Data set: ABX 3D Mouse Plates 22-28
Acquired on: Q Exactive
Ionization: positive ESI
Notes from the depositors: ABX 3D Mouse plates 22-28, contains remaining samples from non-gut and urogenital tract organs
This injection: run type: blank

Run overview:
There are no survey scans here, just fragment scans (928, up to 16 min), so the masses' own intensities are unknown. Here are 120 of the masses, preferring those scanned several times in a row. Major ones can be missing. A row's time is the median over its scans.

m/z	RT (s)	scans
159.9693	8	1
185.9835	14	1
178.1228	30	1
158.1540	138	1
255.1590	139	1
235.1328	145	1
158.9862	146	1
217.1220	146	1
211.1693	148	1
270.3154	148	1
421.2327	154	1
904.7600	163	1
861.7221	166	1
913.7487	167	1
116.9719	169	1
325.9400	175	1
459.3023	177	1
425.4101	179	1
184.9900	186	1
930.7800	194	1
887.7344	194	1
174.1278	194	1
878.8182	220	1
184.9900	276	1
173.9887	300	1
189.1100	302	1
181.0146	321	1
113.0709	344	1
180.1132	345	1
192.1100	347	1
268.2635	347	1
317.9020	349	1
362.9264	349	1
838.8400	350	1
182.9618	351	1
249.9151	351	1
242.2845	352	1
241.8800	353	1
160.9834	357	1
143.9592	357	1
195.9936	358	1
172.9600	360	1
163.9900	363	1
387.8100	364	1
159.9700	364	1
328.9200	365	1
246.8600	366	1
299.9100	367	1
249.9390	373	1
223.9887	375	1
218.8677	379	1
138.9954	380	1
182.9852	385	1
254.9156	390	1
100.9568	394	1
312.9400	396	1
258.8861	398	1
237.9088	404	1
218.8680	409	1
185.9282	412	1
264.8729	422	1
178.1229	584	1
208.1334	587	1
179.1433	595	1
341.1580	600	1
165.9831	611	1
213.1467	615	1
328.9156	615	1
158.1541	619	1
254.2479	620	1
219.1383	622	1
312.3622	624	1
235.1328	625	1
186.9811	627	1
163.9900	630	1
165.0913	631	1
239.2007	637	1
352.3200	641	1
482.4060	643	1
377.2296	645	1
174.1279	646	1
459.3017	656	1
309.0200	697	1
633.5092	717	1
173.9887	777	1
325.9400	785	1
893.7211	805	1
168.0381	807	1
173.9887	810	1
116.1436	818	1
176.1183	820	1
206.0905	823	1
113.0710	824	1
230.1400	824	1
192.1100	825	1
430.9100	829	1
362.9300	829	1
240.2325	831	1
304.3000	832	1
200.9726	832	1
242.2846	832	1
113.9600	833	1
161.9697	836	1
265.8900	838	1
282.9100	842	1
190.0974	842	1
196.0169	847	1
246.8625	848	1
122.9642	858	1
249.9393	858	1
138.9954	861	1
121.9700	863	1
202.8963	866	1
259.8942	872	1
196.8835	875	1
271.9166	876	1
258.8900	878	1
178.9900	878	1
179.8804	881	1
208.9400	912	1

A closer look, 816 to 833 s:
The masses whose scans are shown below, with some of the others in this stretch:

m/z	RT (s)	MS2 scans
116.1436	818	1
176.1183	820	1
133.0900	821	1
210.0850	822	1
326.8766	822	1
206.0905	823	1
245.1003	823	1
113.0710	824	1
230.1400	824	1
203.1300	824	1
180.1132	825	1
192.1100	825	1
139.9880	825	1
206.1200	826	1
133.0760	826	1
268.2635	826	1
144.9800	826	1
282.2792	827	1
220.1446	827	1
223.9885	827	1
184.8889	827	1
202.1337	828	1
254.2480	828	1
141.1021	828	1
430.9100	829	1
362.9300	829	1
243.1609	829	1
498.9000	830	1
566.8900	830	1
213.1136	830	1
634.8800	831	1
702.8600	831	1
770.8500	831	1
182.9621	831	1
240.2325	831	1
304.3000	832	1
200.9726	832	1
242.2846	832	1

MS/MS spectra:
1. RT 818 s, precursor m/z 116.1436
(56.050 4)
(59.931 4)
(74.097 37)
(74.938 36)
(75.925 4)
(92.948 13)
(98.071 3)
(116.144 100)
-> Ion C7H18N+, likely [M+H]+ of C7H17N; structure open.

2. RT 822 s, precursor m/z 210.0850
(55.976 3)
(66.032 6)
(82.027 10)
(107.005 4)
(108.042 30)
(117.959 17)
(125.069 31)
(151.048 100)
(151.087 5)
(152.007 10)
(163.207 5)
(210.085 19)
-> Best ion formula, uncertain: C7H13N3NaO3+. Confidence 0.77.
Structure candidates for C7H13N3O3 [M+Na]+, most likely first: CC(=O)NC(=O)NC(C)NC(C)=O (in silico) 0.17; not listed 0.83
Peak formulas, by exact mass: 66.032: C2H5NNa+; 82.027: C2H5NNaO+; 108.042: C4H7NNaO+; 125.069: C4H10N2NaO+ (C3H3NO2 lost); 151.048: C5H8N2NaO2+ (C2H5NO lost); 152.007: C3H3N3NaO3+ (C4H10 lost); 210.085: C7H13N3NaO3+ (precursor)

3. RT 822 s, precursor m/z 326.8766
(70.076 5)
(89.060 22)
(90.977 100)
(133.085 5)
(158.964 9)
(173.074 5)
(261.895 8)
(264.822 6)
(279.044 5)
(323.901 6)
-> Reads as inorganic or metal-containing ion. Confidence 0.80.

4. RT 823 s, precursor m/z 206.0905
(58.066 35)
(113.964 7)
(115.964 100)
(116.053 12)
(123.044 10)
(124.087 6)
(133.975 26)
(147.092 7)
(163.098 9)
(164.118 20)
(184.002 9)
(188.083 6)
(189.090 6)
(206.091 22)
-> No confident match or formula.

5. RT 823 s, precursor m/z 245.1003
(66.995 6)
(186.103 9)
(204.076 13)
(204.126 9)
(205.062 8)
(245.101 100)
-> Best ion formula, uncertain: C10H14N4NaO2+. This ion alone may not settle the call.

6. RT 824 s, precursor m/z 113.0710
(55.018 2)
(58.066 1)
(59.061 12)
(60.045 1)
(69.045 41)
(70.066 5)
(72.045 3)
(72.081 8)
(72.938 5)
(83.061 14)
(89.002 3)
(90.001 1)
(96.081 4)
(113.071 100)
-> Ion C5H9N2O+, likely [M+H]+ of C5H8N2O; structure open. Confidence 0.89.
Peak formulas, by exact mass: 59.061: C2H7N2+ (C3H2O lost); 69.045: C3H5N2+ (C2H4O lost); 70.066: C4H8N+ (HNCO lost); 72.045: C3H6NO+ (C2H3N lost); 83.061: C4H7N2+ (CH2O lost); 113.071: C5H9N2O+ (precursor)

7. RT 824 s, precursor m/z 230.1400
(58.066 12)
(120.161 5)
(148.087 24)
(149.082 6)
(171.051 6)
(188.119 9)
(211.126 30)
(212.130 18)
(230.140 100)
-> Composition C12H16N5+; not identified further. This scan alone may not settle the call.

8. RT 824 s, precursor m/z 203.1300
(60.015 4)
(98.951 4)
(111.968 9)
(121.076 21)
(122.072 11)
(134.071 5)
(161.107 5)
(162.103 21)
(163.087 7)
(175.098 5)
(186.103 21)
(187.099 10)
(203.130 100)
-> Best ion formula, uncertain: C11H15N4+. This scan alone may not settle the call. Confidence 0.86.
Peak formulas, by exact mass: 121.076: C7H9N2+ (C4H6N2 lost); 122.072: C6H8N3+ (C5H7N lost); 134.071: C7H8N3+ (C4H7N lost); 161.107: C10H13N2+ (CH2N2 lost); 162.103: C9H12N3+ (C2H3N lost); 175.098: C9H11N4+ (C2H4 lost); 186.103: C11H12N3+ (NH3 lost); 187.099: C10H11N4+ (CH4 lost); 203.130: C11H15N4+ (precursor)

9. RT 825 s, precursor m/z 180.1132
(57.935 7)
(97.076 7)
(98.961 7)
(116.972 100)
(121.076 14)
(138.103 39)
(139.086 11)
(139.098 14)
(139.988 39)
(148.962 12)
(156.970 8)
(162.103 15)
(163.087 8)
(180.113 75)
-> Best ion formula, uncertain: C9H14N3O+.

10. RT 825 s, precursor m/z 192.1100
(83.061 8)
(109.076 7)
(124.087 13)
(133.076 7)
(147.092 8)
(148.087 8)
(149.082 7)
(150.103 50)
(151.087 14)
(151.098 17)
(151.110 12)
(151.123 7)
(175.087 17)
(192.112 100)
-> Unassigned.

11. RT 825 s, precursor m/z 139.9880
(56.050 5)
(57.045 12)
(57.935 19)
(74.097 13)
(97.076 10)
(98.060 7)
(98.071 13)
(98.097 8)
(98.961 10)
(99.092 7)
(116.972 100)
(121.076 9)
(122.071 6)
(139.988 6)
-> Probably not a sample metabolite as such: nickel adduct ion, NiC4H6N2+. Confidence 0.60.

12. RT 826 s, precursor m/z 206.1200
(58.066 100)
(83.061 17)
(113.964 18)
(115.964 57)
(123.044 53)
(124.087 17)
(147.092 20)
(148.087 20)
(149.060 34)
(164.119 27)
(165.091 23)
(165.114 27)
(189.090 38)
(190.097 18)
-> No annotation.

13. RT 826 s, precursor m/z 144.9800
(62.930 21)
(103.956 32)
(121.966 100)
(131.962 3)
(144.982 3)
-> Reads as inorganic or metal-containing ion. This scan alone may not settle the call. Confidence 0.72.

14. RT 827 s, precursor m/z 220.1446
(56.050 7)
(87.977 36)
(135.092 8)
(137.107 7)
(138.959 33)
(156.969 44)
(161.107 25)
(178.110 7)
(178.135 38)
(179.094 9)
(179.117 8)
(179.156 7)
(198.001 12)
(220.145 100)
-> Best ion formula, uncertain: C12H18N3O+. This scan alone may not settle the call.

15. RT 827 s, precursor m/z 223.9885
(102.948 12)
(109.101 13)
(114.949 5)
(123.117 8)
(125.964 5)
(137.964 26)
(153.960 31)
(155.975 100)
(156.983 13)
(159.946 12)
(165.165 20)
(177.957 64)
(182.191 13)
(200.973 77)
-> Reads as inorganic or metal-containing ion. Confidence 0.80.

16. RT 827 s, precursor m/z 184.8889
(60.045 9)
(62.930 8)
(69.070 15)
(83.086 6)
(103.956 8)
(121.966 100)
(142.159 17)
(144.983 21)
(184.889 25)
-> Unknown.

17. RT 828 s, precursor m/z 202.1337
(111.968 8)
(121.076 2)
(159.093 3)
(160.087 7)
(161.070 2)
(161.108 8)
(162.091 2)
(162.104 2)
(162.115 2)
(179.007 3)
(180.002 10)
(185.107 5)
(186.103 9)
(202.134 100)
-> Composition C12H16N3+; not identified further. Confidence 0.98.
Peak formulas, by exact mass: 121.076: C7H9N2+ (C5H7N lost); 159.093: C10H11N2+ (C2H5N lost); 160.087: C9H10N3+ (C3H6 lost); 161.108: C10H13N2+ (C2H3N lost); 162.104: C9H12N3+ (C3H4 lost); 162.115: C10H14N2+•; 185.107: C12H13N2+ (NH3 lost); 186.103: C11H12N3+ (CH4 lost); 202.134: C12H16N3+ (precursor)

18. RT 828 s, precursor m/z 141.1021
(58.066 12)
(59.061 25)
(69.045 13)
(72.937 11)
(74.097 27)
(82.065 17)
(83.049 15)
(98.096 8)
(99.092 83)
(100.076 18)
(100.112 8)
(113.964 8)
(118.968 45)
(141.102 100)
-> Ion C7H13N2O+, likely [M+H]+ of C7H12N2O; structure open. Confidence 0.89.
Peak formulas, by exact mass: 58.066: C3H8N+ (C4H5NO lost); 59.061: C2H7N2+ (C5H6O lost); 69.045: C3H5N2+ (C4H8O lost); 74.097: C4H12N+ (C3HNO lost); 82.065: C5H8N+ (C2H5NO lost); 83.049: C5H7O+ (C2H6N2 lost); 98.096: C6H12N+ (HNCO lost); 99.092: C5H11N2+ (C2H2O lost); 100.076: C5H10NO+ (C2H3N lost); 141.102: C7H13N2O+ (precursor)

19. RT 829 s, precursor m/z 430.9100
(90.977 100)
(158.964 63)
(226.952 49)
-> Reads as salt cluster ion. Confidence 0.80.

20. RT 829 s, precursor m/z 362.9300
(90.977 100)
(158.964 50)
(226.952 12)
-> Reads as salt cluster ion. Confidence 0.97.

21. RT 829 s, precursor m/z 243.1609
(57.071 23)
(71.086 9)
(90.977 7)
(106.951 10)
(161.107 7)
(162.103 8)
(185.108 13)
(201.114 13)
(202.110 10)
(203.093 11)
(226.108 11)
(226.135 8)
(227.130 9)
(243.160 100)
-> Best ion formula, uncertain: C14H19N4+. This ion alone may not settle the call. Confidence 0.88.
Peak formulas, by exact mass: 57.071: C4H9+; 71.086: C5H11+; 161.107: C10H13N2+ (C4H6N2 lost); 162.103: C9H12N3+ (C5H7N lost); 185.108: C12H13N2+ (C2H6N2 lost); 201.114: C11H13N4+ (C3H6 lost); 226.135: C14H16N3+ (NH3 lost); 227.130: C13H15N4+ (CH4 lost); 243.160: C14H19N4+ (precursor)

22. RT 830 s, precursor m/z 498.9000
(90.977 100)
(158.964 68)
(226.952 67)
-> Reads as salt cluster ion. Confidence 0.96.

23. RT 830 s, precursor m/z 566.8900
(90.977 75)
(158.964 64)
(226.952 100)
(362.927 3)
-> Reads as salt cluster ion. Confidence 0.80.

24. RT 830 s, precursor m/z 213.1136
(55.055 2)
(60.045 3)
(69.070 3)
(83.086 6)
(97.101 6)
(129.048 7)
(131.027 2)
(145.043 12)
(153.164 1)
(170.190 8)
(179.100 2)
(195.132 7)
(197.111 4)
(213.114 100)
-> Best ion formula, uncertain: C12H13N4+. This ion alone may not settle the call.

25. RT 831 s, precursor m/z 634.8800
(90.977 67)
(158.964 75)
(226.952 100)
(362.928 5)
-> Reads as salt cluster ion. Confidence 0.80.

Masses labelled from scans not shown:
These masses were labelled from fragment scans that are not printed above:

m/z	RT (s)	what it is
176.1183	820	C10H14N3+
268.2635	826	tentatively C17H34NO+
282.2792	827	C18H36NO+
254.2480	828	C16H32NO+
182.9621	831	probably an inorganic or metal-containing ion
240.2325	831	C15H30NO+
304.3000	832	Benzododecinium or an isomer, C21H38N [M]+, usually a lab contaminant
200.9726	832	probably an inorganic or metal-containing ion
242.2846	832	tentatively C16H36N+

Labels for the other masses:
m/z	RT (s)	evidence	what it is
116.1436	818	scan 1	probably C7H17N [M+H]+
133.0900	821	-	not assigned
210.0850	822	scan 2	tentatively C7H13N3NaO3+
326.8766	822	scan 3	probably an inorganic or metal-containing ion
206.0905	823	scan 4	not assigned
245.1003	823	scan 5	tentatively C10H14N4NaO2+
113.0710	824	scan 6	probably C5H8N2O [M+H]+
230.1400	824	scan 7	probably C12H16N5+
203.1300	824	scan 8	tentatively C11H15N4+
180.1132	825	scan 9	tentatively C9H14N3O+
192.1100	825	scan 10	not assigned
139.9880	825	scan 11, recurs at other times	probably a nickel adduct ion (perhaps background, or a peak's tail)
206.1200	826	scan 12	not assigned
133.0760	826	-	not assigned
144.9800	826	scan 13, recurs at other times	probably an inorganic or metal-containing ion (perhaps background, or a peak's tail)
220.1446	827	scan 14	tentatively C12H18N3O+
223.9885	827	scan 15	probably an inorganic or metal-containing ion
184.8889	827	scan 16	not assigned
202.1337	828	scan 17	C12H16N3+
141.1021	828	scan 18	probably C7H12N2O [M+H]+
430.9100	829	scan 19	probably a salt cluster ion
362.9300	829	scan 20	probably a salt cluster ion
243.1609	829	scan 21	tentatively C14H19N4+
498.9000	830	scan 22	probably a salt cluster ion
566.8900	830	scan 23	probably a salt cluster ion
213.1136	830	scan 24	tentatively C12H13N4+
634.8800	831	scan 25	probably a salt cluster ion
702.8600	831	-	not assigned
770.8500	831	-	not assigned